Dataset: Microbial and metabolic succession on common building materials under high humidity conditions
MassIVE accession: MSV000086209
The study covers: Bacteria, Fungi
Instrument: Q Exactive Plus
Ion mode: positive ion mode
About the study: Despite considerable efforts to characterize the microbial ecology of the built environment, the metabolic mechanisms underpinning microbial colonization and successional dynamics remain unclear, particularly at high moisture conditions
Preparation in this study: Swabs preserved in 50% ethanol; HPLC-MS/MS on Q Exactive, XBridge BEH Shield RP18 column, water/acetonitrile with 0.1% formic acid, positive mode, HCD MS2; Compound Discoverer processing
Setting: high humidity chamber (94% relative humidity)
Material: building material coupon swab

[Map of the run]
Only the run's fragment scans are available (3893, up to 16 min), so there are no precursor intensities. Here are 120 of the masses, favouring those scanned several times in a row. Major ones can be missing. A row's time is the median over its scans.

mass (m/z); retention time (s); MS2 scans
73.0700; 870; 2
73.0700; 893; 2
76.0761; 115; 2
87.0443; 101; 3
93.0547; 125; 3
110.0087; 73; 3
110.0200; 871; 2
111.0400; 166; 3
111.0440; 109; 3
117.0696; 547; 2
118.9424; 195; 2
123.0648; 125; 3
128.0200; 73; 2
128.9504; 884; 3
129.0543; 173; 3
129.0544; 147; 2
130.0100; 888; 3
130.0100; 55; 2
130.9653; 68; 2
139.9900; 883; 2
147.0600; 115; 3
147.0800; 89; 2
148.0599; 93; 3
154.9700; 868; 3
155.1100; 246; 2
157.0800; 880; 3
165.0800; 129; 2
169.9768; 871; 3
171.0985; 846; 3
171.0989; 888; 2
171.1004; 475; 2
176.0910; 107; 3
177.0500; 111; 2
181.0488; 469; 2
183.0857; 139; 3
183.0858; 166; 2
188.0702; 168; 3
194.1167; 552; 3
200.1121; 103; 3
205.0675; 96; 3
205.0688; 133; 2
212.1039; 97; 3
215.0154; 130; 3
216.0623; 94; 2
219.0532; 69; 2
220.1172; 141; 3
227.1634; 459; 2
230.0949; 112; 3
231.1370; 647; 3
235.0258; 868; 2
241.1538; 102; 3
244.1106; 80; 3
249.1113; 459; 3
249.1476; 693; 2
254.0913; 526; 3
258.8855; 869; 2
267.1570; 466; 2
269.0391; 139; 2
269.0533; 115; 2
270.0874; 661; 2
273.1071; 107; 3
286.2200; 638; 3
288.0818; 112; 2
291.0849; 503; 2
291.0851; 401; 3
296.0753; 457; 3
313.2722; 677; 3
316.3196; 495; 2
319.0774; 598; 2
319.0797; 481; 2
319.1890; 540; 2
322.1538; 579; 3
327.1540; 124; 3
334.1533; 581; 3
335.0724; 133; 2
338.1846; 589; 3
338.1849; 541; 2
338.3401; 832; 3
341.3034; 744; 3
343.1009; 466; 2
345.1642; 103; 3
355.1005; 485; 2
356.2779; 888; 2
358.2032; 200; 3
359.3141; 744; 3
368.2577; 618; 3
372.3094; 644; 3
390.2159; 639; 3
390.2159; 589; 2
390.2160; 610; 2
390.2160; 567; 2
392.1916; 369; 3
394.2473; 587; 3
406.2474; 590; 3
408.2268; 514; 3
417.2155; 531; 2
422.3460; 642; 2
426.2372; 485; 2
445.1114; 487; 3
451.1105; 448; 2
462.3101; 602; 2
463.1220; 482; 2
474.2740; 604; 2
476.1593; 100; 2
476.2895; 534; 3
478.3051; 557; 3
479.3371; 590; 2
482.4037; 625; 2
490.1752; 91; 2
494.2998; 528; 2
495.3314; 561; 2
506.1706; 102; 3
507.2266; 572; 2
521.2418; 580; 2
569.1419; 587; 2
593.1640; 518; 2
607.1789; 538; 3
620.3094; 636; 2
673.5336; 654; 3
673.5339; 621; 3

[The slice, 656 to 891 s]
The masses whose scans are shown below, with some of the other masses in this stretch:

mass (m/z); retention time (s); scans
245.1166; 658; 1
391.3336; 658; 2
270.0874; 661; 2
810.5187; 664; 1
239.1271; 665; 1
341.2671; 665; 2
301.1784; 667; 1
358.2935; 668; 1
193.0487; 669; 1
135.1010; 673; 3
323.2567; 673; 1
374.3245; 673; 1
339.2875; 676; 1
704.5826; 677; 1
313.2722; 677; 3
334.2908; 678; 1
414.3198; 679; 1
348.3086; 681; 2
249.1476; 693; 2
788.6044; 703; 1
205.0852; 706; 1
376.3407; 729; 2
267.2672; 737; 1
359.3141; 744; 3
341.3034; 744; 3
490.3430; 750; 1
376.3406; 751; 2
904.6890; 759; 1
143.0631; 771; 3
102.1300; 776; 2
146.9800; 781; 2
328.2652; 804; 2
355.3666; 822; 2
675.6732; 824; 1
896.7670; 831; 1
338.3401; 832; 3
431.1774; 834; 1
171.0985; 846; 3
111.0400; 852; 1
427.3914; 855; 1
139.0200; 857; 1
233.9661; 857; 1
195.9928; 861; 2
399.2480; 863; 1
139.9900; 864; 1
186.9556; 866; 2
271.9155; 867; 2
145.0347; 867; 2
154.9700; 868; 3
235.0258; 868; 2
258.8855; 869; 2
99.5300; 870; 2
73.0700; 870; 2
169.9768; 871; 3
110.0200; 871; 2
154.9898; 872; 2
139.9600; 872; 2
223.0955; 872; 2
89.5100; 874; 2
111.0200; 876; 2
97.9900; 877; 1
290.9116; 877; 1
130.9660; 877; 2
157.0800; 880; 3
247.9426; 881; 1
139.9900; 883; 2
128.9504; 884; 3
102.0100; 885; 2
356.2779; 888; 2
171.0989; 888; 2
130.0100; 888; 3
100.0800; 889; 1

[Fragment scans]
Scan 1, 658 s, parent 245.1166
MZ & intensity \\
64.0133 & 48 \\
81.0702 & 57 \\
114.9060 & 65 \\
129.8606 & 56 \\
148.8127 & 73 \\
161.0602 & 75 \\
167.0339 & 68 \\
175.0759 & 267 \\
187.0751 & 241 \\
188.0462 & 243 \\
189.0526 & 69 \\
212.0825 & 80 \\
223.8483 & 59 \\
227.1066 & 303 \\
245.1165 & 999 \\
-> Composition C15H17O3+; not identified further. Confidence 0.96.
Fragment ions:
  81.0702 = C6H9+
  161.0602 = C10H9O2+ (C5H8O lost)
  175.0759 = C11H11O2+ (C4H6O lost)
  187.0751 = C12H11O2+ (C3H6O lost)
  188.0462 = C11H8O3+•
  212.0825 = C14H12O2+•
  227.1066 = C15H15O2+ (H2O lost)
  245.1165 = C15H17O3+ precursor

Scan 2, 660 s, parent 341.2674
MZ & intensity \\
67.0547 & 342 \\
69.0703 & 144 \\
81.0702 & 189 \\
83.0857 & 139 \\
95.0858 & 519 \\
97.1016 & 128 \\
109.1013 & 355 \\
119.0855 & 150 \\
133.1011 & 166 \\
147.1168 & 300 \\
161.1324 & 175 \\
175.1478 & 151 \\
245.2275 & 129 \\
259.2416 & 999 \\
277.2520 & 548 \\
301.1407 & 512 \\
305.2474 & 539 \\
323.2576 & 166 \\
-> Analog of Neodihydroprotolichesterinic acid (CC1C(=O)OC(CCCCCCCCCC(C)(C)C)C1C(=O)O); mass difference +14.0157, +CH2. 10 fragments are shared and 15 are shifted. That gives C20H36O4 ([M+H]+). The formula is firmer than the structure.
Fragment ions:
  67.0547 = C5H7+
  69.0703 = C5H9+
  81.0702 = C6H9+
  83.0857 = C6H11+
  95.0858 = C7H11+
  97.1016 = C7H13+
  109.1013 = C8H13+
  119.0855 = C9H11+
  133.1011 = C10H13+
  147.1168 = C11H15+
  161.1324 = C12H17+
  175.1478 = C13H19+
  259.2416 = C19H31+
  277.2520 = C19H33O+ (CH2O2 + H2O lost)
  305.2474 = C20H33O2+ (2 H2O lost)
  323.2576 = C20H35O3+ (H2O lost)

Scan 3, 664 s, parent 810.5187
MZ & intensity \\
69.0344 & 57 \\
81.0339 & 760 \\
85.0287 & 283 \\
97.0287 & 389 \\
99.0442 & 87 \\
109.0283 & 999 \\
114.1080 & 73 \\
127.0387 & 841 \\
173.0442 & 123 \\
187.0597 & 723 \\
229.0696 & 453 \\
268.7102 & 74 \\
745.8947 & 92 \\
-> Fragments with one fitting formula: 109.0283 C6H5O2+, 99.0442 C5H7O2+, 97.0287 C5H5O2+, 85.0287 C4H5O2+, 81.0339 C5H5O+.

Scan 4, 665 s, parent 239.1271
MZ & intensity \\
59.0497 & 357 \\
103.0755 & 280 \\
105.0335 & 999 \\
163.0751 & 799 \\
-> C13H19O4+; most likely C13H18O4 as [M+H]+. No structure assigned. Confidence 0.99.
Candidates for C13H18O4 [M+H]+, with the chance of each:
  2-[2-(2-methoxyethoxy)ethoxy]-1-phenylethanone, COCCOCCOCC(=O)c1ccccc1, p=14%
  1-(2-hydroxypropoxy)propan-2-yl benzoate, CC(O)COCC(C)OC(=O)c1ccccc1, p=9%
  none of these, p=77%
Fragment ions:
  59.0497 = C3H7O+
  103.0755 = C5H11O2+
  105.0335 = C7H5O+
  163.0751 = C10H11O2+ (C3H8O2 lost)

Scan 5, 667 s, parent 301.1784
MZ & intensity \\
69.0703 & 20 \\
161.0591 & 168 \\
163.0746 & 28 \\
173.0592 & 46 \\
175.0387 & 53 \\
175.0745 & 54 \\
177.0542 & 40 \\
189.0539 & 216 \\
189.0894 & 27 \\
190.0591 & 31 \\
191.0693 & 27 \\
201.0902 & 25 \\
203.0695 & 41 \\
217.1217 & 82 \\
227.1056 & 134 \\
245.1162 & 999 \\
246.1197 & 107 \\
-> Level 2: C19H24O3 | [M+H]+ | C(=CC=CCCC)c1c(O)cc(C=CC(C)C)c(O)c1C=O No standard was run, so an isomer is possible.
Fragment ions:
  69.0703 = C5H9+
  161.0591 = C10H9O2+
  163.0746 = C10H11O2+
  173.0592 = C11H9O2+
  175.0387 = C10H7O3+
  175.0745 = C11H11O2+
  189.0539 = C11H9O3+
  203.0695 = C12H11O3+ (C7H14 lost)
  217.1217 = C14H17O2+ (C5H8O lost)
  227.1056 = C15H15O2+ (C4H10O lost)
  245.1162 = C15H17O3+ (C4H8 lost)

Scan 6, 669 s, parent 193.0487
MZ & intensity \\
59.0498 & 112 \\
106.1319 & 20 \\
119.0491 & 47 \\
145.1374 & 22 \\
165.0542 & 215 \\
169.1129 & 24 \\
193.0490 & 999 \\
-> Composition C10H9O4+; not identified further. Confidence 0.99.
Fragment ions:
  119.0491 = C8H7O+ (C2H2O3 lost)
  165.0542 = C9H9O3+ (CO lost)
  193.0490 = C10H9O4+ precursor

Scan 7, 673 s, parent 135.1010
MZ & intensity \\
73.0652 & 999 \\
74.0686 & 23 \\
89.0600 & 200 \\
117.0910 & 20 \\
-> Composition C6H15O3+; not identified further. Confidence 1.00. Class: Organooxygen compounds.
Fragment ions:
  73.0652 = C4H9O+ (C2H6O2 lost)
  89.0600 = C4H9O2+ (C2H6O lost)

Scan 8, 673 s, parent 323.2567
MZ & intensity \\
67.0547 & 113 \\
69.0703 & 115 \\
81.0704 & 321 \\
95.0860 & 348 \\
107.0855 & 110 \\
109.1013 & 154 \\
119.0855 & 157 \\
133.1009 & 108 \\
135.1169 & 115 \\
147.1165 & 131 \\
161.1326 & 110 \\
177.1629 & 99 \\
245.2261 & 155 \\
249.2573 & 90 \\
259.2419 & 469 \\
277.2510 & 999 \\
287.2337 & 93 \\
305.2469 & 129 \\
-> Composition C20H35O3+; not identified further. Confidence 1.00.
Fragment ions:
  67.0547 = C5H7+
  69.0703 = C5H9+
  81.0704 = C6H9+
  95.0860 = C7H11+
  107.0855 = C8H11+
  109.1013 = C8H13+
  119.0855 = C9H11+
  133.1009 = C10H13+
  135.1169 = C10H15+
  147.1165 = C11H15+
  161.1326 = C12H17+
  177.1629 = C13H21+
  245.2261 = C18H29+ (C2H6O3 lost)
  249.2573 = C18H33+ (C2H2O3 lost)
  259.2419 = C19H31+ (CH2O2 + H2O lost)
  277.2510 = C19H33O+ (CH2O2 lost)
  305.2469 = C20H33O2+ (H2O lost)

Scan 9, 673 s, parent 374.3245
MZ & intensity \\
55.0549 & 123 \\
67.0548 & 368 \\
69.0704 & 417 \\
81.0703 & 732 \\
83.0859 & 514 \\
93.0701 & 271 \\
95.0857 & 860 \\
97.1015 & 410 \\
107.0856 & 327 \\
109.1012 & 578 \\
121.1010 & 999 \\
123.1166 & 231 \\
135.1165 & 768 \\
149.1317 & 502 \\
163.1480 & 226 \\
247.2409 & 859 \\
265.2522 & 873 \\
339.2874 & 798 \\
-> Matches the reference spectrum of MG 18:1: C21H40O4, ion [M+NH4]+. Class: monoacylglycerol.
Fragment ions:
  81.0703 = C6H9+
  83.0859 = C6H11+
  93.0701 = C7H9+
  95.0857 = C7H11+
  97.1015 = C7H13+
  107.0856 = C8H11+
  109.1012 = C8H13+
  121.1010 = C9H13+
  123.1166 = C9H15+
  135.1165 = C10H15+
  149.1317 = C11H17+
  163.1480 = C12H19+
  247.2409 = C18H31+
  265.2522 = C18H33O+
  339.2874 = C21H39O3+ (H2O + NH3 lost)

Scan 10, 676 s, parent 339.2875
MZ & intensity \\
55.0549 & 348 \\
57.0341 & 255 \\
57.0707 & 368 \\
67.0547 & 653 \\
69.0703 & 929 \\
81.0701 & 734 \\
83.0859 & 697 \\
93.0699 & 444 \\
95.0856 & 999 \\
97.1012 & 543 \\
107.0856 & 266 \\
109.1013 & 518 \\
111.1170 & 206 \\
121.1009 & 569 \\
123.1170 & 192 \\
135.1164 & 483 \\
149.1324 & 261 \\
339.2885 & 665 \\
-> Appears at about the same time as scan 9, and the two masses fit one molecule, C21H40O4, as [M+NH4]+ there and [M+H-H2O]+ here. That would make the ion C21H39O3+.
Fragment ions:
  55.0549 = C4H7+
  57.0341 = C3H5O+
  57.0707 = C4H9+
  67.0547 = C5H7+
  69.0703 = C5H9+
  81.0701 = C6H9+
  83.0859 = C6H11+
  93.0699 = C7H9+
  95.0856 = C7H11+
  97.1012 = C7H13+
  107.0856 = C8H11+
  109.1013 = C8H13+
  111.1170 = C8H15+
  121.1009 = C9H13+
  123.1170 = C9H15+
  135.1164 = C10H15+
  149.1324 = C11H17+
  339.2885 = C21H39O3+ precursor

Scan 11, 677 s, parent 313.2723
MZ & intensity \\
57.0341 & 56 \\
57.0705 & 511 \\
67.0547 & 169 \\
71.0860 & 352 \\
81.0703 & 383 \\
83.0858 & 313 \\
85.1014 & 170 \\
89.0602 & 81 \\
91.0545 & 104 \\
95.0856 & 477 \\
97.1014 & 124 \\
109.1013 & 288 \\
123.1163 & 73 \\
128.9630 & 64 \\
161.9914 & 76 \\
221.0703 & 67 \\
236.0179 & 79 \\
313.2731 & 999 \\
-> Composition C19H37O3+; not identified further. Confidence 1.00. Class: Glycerolipids.
Fragment ions:
  57.0341 = C3H5O+
  57.0705 = C4H9+
  67.0547 = C5H7+
  71.0860 = C5H11+
  81.0703 = C6H9+
  83.0858 = C6H11+
  85.1014 = C6H13+
  91.0545 = C7H7+
  95.0856 = C7H11+
  97.1014 = C7H13+
  109.1013 = C8H13+
  123.1163 = C9H15+
  313.2731 = C19H37O3+ precursor

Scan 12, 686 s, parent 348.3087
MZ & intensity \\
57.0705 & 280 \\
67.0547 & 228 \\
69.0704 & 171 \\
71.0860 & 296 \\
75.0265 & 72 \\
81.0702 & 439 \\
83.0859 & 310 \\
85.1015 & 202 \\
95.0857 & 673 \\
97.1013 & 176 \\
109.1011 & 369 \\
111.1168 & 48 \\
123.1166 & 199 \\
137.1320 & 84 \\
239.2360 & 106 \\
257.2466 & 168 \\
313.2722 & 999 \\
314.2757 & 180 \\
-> [M+NH4]+ of C19H38O4. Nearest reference: MG 16:0; the fit is partial. The spectrum gives chain length, not branching or attachment site. Compound class: monoacylglycerol.
Fragment ions:
  71.0860 = C5H11+
  81.0702 = C6H9+
  83.0859 = C6H11+
  85.1015 = C6H13+
  95.0857 = C7H11+
  97.1013 = C7H13+
  109.1011 = C8H13+
  111.1168 = C8H15+
  123.1166 = C9H15+
  137.1320 = C10H17+
  239.2360 = C16H31O+
  257.2466 = C16H33O2+ (C3H9NO2 lost)
  313.2722 = C19H37O3+ (H2O + NH3 lost)

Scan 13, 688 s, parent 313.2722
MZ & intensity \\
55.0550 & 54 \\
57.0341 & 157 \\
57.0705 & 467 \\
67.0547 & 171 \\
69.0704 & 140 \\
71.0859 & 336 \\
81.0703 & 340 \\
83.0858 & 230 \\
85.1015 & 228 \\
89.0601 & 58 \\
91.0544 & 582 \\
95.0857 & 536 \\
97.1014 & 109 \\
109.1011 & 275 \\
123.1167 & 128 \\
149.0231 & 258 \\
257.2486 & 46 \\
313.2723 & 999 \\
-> Comes out with scan 12, and the two masses fit one molecule, C19H38O4, as [M+NH4]+ there and [M+H-H2O]+ here. The ion is then C19H37O3+.
Fragment ions:
  55.0550 = C4H7+
  57.0341 = C3H5O+
  57.0705 = C4H9+
  67.0547 = C5H7+
  69.0704 = C5H9+
  71.0859 = C5H11+
  81.0703 = C6H9+
  83.0858 = C6H11+
  85.1015 = C6H13+
  91.0544 = C7H7+
  95.0857 = C7H11+
  97.1014 = C7H13+
  109.1011 = C8H13+
  123.1167 = C9H15+
  313.2723 = C19H37O3+ precursor

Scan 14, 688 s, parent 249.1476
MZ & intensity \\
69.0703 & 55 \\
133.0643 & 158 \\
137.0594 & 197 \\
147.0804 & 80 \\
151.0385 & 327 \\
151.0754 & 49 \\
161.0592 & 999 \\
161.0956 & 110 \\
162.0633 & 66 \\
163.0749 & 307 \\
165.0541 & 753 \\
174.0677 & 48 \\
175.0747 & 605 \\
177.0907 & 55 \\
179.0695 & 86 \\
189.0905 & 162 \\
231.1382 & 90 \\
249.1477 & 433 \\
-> Composition C15H21O3+; not identified further. Confidence 1.00.
Fragment ions:
  69.0703 = C5H9+
  133.0643 = C9H9O+
  137.0594 = C8H9O2+
  147.0804 = C10H11O+
  151.0385 = C8H7O3+ (C7H14 lost)
  151.0754 = C9H11O2+ (C6H10O lost)
  161.0592 = C10H9O2+ (C5H12O lost)
  161.0956 = C11H13O+ (C4H8O2 lost)
  163.0749 = C10H11O2+ (C5H10O lost)
  165.0541 = C9H9O3+ (C6H12 lost)
  175.0747 = C11H11O2+ (C4H10O lost)
  177.0907 = C11H13O2+ (C4H8O lost)
  179.0695 = C10H11O3+ (C5H10 lost)
  189.0905 = C12H13O2+ (C3H8O lost)
  231.1382 = C15H19O2+ (H2O lost)
  249.1477 = C15H21O3+ precursor

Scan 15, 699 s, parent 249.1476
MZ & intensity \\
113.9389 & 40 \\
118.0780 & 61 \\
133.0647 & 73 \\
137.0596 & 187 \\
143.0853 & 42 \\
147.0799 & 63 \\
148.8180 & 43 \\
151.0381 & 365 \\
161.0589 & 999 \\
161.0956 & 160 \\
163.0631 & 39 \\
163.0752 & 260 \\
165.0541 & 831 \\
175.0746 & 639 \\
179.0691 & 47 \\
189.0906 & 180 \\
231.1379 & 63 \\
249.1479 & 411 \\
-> Composition C15H21O3+; not identified further. Confidence 1.00.
Fragment ions:
  133.0647 = C9H9O+
  137.0596 = C8H9O2+
  143.0853 = C11H11+
  147.0799 = C10H11O+
  151.0381 = C8H7O3+ (C7H14 lost)
  161.0589 = C10H9O2+ (C5H12O lost)
  161.0956 = C11H13O+ (C4H8O2 lost)
  163.0752 = C10H11O2+ (C5H10O lost)
  165.0541 = C9H9O3+ (C6H12 lost)
  175.0746 = C11H11O2+ (C4H10O lost)
  179.0691 = C10H11O3+ (C5H10 lost)
  189.0906 = C12H13O2+ (C3H8O lost)
  231.1379 = C15H19O2+ (H2O lost)
  249.1479 = C15H21O3+ precursor

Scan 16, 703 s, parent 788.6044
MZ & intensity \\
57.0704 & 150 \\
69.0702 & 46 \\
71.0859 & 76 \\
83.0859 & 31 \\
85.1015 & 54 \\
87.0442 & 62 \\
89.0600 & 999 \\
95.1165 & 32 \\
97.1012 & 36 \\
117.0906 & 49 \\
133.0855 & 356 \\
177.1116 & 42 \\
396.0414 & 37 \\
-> C40H86NO13+; most likely C40H82O13 as [M+NH4]+. No structure assigned. Confidence 0.98. Class: Organooxygen compounds.
Candidates for C40H82O13 [M+NH4]+, with the chance of each:
  CCCCCCCCCCCCCCCCOCCOCCOCCOCCOCCOCCOCCOCCOCCOCCOCCOCCO, p=48%
  CCCCCCCCCCCCC(CC)COCCOCCOCCOCCOCCOCCOCCOCCOCCOCCOCCOCCO, p=3%
  none of these, p=49%
Fragment ions:
  57.0704 = C4H9+
  69.0702 = C5H9+
  71.0859 = C5H11+
  85.1015 = C6H13+
  87.0442 = C4H7O2+
  89.0600 = C4H9O2+
  117.0906 = C6H13O2+
  133.0855 = C6H13O3+
  177.1116 = C8H17O4+

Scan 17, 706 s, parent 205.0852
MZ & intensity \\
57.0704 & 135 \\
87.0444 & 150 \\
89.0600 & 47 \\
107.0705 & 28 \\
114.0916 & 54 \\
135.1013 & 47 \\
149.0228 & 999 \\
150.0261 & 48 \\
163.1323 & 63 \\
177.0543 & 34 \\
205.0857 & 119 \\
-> Composition C12H13O3+; not identified further. Confidence 1.00.
Fragment ions:
  57.0704 = C4H9+
  87.0444 = C4H7O2+
  149.0228 = C8H5O3+ (C4H8 lost)
  205.0857 = C12H13O3+ precursor

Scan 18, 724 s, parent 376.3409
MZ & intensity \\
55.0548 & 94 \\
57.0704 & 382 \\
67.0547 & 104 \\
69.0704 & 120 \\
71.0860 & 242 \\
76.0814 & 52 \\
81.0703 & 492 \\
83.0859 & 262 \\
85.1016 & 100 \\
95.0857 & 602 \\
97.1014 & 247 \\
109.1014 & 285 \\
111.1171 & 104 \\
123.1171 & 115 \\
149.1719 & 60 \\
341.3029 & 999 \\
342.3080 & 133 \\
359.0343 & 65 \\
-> Level 3: C21H42O4 | [M+NH4]+ | MG 18:0 or isomer. The spectrum gives chain length, not branching or attachment site. Class: monoacylglycerol.
Fragment ions:
  71.0860 = C5H11+
  81.0703 = C6H9+
  83.0859 = C6H11+
  85.1016 = C6H13+
  95.0857 = C7H11+
  97.1014 = C7H13+
  109.1014 = C8H13+
  111.1171 = C8H15+
  123.1171 = C9H15+
  341.3029 = C21H41O3+ (H2O + NH3 lost)

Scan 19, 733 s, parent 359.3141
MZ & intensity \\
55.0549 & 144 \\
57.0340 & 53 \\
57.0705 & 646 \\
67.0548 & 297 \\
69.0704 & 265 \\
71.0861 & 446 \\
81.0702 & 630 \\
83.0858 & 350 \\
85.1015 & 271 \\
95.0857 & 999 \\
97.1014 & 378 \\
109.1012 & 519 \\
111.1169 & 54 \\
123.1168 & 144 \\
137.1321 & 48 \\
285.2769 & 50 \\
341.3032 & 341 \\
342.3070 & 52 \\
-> Lipid MG 18:0 (C21H42O4, [M+H]+), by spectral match. Branching and the place of the chain on the backbone are not determined.
Fragment ions:
  55.0549 = C4H7+
  57.0340 = C3H5O+
  57.0705 = C4H9+
  67.0548 = C5H7+
  69.0704 = C5H9+
  71.0861 = C5H11+
  81.0702 = C6H9+
  83.0858 = C6H11+
  85.1015 = C6H13+
  95.0857 = C7H11+
  97.1014 = C7H13+
  109.1012 = C8H13+
  111.1169 = C8H15+
  123.1168 = C9H15+
  137.1321 = C10H17+
  285.2769 = C18H37O2+ (C3H6O2 lost)
  341.3032 = C21H41O3+ (H2O lost)

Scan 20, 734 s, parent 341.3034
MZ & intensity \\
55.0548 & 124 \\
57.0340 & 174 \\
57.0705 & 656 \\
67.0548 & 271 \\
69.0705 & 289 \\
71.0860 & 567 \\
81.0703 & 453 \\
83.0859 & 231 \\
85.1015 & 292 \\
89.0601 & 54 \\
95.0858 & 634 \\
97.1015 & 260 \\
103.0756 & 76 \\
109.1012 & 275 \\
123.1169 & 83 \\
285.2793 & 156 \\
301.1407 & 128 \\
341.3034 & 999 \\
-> Comes out with scan 19, and the two masses fit one molecule, C21H42O4, as [M+H]+ there and [M+H-H2O]+ here. The ion is then C21H41O3+.
Fragment ions:
  55.0548 = C4H7+
  57.0340 = C3H5O+
  57.0705 = C4H9+
  67.0548 = C5H7+
  69.0705 = C5H9+
  71.0860 = C5H11+
  81.0703 = C6H9+
  83.0859 = C6H11+
  85.1015 = C6H13+
  95.0858 = C7H11+
  97.1015 = C7H13+
  103.0756 = C5H11O2+
  109.1012 = C8H13+
  123.1169 = C9H15+
  285.2793 = C18H37O2+ (C3H4O lost)
  341.3034 = C21H41O3+ precursor

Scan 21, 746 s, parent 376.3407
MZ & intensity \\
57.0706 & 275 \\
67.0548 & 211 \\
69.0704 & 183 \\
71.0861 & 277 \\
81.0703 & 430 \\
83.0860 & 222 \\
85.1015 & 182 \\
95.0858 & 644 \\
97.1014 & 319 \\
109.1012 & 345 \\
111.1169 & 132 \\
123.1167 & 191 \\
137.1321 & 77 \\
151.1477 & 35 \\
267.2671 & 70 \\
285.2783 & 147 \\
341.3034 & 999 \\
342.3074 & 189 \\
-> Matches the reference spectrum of MG 18:0: C21H42O4, ion [M+NH4]+. Class: monoacylglycerol.
Fragment ions:
  71.0861 = C5H11+
  81.0703 = C6H9+
  83.0860 = C6H11+
  85.1015 = C6H13+
  95.0858 = C7H11+
  97.1014 = C7H13+
  109.1012 = C8H13+
  111.1169 = C8H15+
  123.1167 = C9H15+
  137.1321 = C10H17+
  151.1477 = C11H19+
  267.2671 = C18H35O+
  285.2783 = C18H37O2+ (C3H9NO2 lost)
  341.3034 = C21H41O3+ (H2O + NH3 lost)

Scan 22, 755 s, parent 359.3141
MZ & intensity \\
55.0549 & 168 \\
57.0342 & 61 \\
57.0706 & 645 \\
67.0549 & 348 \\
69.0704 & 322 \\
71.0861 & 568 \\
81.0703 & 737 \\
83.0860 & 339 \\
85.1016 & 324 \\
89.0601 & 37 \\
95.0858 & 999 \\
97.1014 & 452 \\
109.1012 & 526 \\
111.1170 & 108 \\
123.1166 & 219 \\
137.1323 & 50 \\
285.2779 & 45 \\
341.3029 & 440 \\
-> C21H42O4, seen as [M+H]+: MG 18:0.
Fragment ions:
  55.0549 = C4H7+
  57.0342 = C3H5O+
  57.0706 = C4H9+
  67.0549 = C5H7+
  69.0704 = C5H9+
  71.0861 = C5H11+
  81.0703 = C6H9+
  83.0860 = C6H11+
  85.1016 = C6H13+
  95.0858 = C7H11+
  97.1014 = C7H13+
  109.1012 = C8H13+
  111.1170 = C8H15+
  123.1166 = C9H15+
  137.1323 = C10H17+
  341.3029 = C21H41O3+ (H2O lost)

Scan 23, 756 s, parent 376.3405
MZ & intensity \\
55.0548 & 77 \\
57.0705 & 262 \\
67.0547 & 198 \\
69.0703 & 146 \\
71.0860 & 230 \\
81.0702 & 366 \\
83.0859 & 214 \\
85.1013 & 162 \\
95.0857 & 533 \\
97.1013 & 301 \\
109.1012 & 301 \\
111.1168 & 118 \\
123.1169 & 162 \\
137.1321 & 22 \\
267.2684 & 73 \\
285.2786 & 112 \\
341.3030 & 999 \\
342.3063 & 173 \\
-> C21H42O4, [M+NH4]+: MG 18:0 or an isomer (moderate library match). Branching and the place of the chain on the backbone are not determined.
Fragment ions:
  71.0860 = C5H11+
  81.0702 = C6H9+
  83.0859 = C6H11+
  85.1013 = C6H13+
  95.0857 = C7H11+
  97.1013 = C7H13+
  109.1012 = C8H13+
  111.1168 = C8H15+
  123.1169 = C9H15+
  137.1321 = C10H17+
  267.2684 = C18H35O+
  285.2786 = C18H37O2+ (C3H9NO2 lost)
  341.3030 = C21H41O3+ (H2O + NH3 lost)

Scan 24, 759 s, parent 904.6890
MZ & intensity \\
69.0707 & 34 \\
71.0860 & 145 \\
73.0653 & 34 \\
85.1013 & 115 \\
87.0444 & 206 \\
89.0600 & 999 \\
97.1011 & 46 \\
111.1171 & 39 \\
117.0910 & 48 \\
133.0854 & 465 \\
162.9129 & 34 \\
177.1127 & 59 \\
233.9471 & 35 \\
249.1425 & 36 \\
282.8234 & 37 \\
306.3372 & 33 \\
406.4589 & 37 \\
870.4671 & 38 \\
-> C46H98NO15+; most likely C46H94O15 as [M+NH4]+. No structure assigned. Confidence 0.93. Class: Organooxygen compounds.
Candidates for C46H94O15 [M+NH4]+, with the chance of each:
  CCCCCCCCCCCCCCCCCCOCCOCCOCCOCCOCCOCCOCCOCCOCCOCCOCCOCCOCCOCCO, p=49%
  none of these, p=51%
Fragment ions:
  71.0860 = C5H11+
  85.1013 = C6H13+
  87.0444 = C4H7O2+
  89.0600 = C4H9O2+
  97.1011 = C7H13+
  117.0910 = C6H13O2+
  133.0854 = C6H13O3+
  177.1127 = C8H17O4+

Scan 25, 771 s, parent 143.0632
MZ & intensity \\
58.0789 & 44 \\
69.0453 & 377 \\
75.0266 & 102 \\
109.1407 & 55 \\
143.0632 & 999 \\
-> C6H11N2S+; most likely C6H10N2S as [M+H]+. No structure assigned. Confidence 0.90.
Candidates for C6H10N2S [M+H]+, with the chance of each:
  2-pyrazol-1-ylpropane-2-thiol, CC(C)(S)n1cccn1, p=8%
  3-imidazol-1-ylpropane-1-thiol, SCCCn1ccnc1, p=6%
  1-imidazol-1-ylpropane-2-thiol, CC(S)Cn1ccnc1, p=5%
  none of these, p=81%
Fragment ions:
  69.0453 = C3H5N2+ (C3H6S lost)
  75.0266 = C3H7S+ (C3H4N2 lost)
  143.0632 = C6H11N2S+ precursor

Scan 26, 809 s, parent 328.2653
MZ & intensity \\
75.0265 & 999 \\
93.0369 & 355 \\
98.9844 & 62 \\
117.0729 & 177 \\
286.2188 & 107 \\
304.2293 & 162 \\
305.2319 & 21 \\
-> C19H38NOS+ fits the precursor's mass; [M+H]+ of C19H37NOS. Structure not assigned.
Fragment ions:
  75.0265 = C3H7S+
  93.0369 = C3H9OS+
  117.0729 = C6H13S+
  286.2188 = C16H32NOS+ (C3H6 lost)

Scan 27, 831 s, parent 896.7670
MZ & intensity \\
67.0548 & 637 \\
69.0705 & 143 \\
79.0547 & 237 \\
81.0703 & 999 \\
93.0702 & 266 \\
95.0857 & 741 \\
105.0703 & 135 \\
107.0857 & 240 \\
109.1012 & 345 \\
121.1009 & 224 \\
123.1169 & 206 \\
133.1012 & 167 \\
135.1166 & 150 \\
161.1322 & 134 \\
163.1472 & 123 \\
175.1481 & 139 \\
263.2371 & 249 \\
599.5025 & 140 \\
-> Best ion formula, uncertain: C57H102NO6+.
Fragment ions:
  67.0548 = C5H7+
  69.0705 = C5H9+
  79.0547 = C6H7+
  81.0703 = C6H9+
  93.0702 = C7H9+
  95.0857 = C7H11+
  105.0703 = C8H9+
  107.0857 = C8H11+
  109.1012 = C8H13+
  121.1009 = C9H13+
  123.1169 = C9H15+
  133.1012 = C10H13+
  135.1166 = C10H15+
  161.1322 = C12H17+
  163.1472 = C12H19+
  175.1481 = C13H19+
  263.2371 = C18H31O+
  599.5025 = C39H67O4+

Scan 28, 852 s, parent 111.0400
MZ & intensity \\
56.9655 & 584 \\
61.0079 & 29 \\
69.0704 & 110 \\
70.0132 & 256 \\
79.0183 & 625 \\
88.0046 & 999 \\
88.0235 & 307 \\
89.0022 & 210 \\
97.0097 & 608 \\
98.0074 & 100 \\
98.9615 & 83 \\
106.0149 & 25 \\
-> Not annotated.

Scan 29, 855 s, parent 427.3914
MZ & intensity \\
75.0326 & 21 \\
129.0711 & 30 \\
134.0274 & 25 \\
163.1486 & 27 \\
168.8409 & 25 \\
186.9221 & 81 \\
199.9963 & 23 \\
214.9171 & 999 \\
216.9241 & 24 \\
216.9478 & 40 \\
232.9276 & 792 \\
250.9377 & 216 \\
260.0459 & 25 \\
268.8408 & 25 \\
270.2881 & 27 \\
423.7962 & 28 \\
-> Composition C30H51O+; not identified further. This scan alone may not settle the call. Some main peaks are unassigned, so the spectrum may be mixed.

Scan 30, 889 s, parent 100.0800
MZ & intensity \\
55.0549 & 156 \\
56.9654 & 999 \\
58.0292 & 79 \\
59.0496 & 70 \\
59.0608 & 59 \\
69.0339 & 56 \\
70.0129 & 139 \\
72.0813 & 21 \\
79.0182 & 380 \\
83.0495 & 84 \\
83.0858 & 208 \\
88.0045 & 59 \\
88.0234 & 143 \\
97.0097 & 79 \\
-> No confident match or formula.

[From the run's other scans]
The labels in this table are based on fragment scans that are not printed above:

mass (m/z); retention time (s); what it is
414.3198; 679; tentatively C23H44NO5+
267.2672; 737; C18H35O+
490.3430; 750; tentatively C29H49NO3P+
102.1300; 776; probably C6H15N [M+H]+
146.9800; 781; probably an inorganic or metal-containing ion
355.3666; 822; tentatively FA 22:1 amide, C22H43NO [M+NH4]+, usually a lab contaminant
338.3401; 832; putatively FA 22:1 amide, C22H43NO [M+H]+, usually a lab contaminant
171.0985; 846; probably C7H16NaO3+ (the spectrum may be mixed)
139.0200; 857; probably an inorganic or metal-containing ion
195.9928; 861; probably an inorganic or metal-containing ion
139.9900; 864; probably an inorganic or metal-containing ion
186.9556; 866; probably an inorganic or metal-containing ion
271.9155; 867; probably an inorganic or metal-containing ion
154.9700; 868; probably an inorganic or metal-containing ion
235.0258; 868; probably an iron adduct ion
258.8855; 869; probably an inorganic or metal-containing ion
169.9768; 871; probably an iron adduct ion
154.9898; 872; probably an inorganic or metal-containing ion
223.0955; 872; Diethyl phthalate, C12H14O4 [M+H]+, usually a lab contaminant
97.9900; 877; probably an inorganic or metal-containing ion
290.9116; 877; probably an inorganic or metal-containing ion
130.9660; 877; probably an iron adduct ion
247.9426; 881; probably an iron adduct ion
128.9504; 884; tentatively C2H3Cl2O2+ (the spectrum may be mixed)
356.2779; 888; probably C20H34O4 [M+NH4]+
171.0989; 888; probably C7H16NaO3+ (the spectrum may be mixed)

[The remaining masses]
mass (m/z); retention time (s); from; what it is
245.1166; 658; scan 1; C15H17O3+
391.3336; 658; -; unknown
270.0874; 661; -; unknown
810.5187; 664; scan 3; unknown
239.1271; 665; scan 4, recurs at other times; probably C13H18O4 [M+H]+ (perhaps background, or a peak's tail)
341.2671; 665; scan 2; probably C20H36O4 [M+H]+
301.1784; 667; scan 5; putatively CCCC=CC=Cc1c(O)cc(C=CC(C)C)c(O)c1C=O, C19H24O3 [M+H]+
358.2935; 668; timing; probably [M+NH4]+ of the molecule that gives 341.2671 (C20H36O4)
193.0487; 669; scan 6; C10H9O4+
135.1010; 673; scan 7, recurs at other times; C6H15O3+ (perhaps background, or a peak's tail)
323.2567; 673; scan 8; C20H35O3+
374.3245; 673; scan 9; putatively MG 18:1, C21H40O4 [M+NH4]+
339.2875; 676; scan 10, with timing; probably [M+H-H2O]+ of the molecule that gives 374.3245 (putatively MG 18:1)
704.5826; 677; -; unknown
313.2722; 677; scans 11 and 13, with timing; probably [M+H-H2O]+ of the molecule that gives 348.3086 (tentatively MG 16:0 or an isomer)
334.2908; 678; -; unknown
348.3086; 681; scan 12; tentatively MG 16:0 or an isomer, C19H38O4 [M+NH4]+
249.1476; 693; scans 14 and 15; C15H21O3+
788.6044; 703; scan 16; probably C40H82O13 [M+NH4]+
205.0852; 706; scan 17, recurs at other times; C12H13O3+ (perhaps background, or a peak's tail)
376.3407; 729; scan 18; tentatively MG 18:0 or an isomer, C21H42O4 [M+NH4]+
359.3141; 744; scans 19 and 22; putatively MG 18:0, C21H42O4 [M+H]+
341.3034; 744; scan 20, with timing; probably [M+H-H2O]+ of the molecule that gives 359.3141 (putatively MG 18:0)
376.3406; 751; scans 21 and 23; putatively MG 18:0, C21H42O4 [M+NH4]+
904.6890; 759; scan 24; probably C46H94O15 [M+NH4]+
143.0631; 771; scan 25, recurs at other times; probably C6H10N2S [M+H]+ (perhaps background, or a peak's tail)
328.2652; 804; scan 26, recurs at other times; probably C19H37NOS [M+H]+ (perhaps background, or a peak's tail)
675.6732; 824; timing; probably [2M+H]+ of the molecule that gives 355.3666 (tentatively FA 22:1 amide), usually a lab contaminant
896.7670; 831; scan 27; tentatively C57H102NO6+
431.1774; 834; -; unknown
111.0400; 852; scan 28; unknown
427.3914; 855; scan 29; probably C30H51O+ (the spectrum may be mixed)
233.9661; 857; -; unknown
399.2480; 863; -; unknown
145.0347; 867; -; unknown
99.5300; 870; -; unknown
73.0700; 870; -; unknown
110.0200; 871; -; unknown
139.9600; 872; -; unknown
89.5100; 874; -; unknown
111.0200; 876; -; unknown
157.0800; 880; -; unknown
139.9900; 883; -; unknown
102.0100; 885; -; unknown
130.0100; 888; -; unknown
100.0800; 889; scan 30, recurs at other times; unknown (perhaps background, or a peak's tail)

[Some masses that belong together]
- At 665 s, 2 masses probably come from one molecule, C20H36O4: 341.2671 [M+H]+ and 358.2935 [M+NH4]+.
- At 673 s, 2 masses probably come from one molecule, putatively MG 18:1 (C21H40O4): 374.3245 [M+NH4]+ and 339.2875 [M+H-H2O]+.
- At 681 s, 2 masses probably come from one molecule, tentatively MG 16:0 or an isomer (C19H38O4): 348.3086 [M+NH4]+ and 313.2722 [M+H-H2O]+.
- At 744 s, 2 masses probably come from one molecule, putatively MG 18:0 (C21H42O4): 359.3141 [M+H]+ and 341.3034 [M+H-H2O]+.
- At 822 s, 2 masses probably come from one molecule, tentatively FA 22:1 amide (C22H43NO), usually a lab contaminant: 355.3666 [M+NH4]+ and 675.6732 [2M+H]+.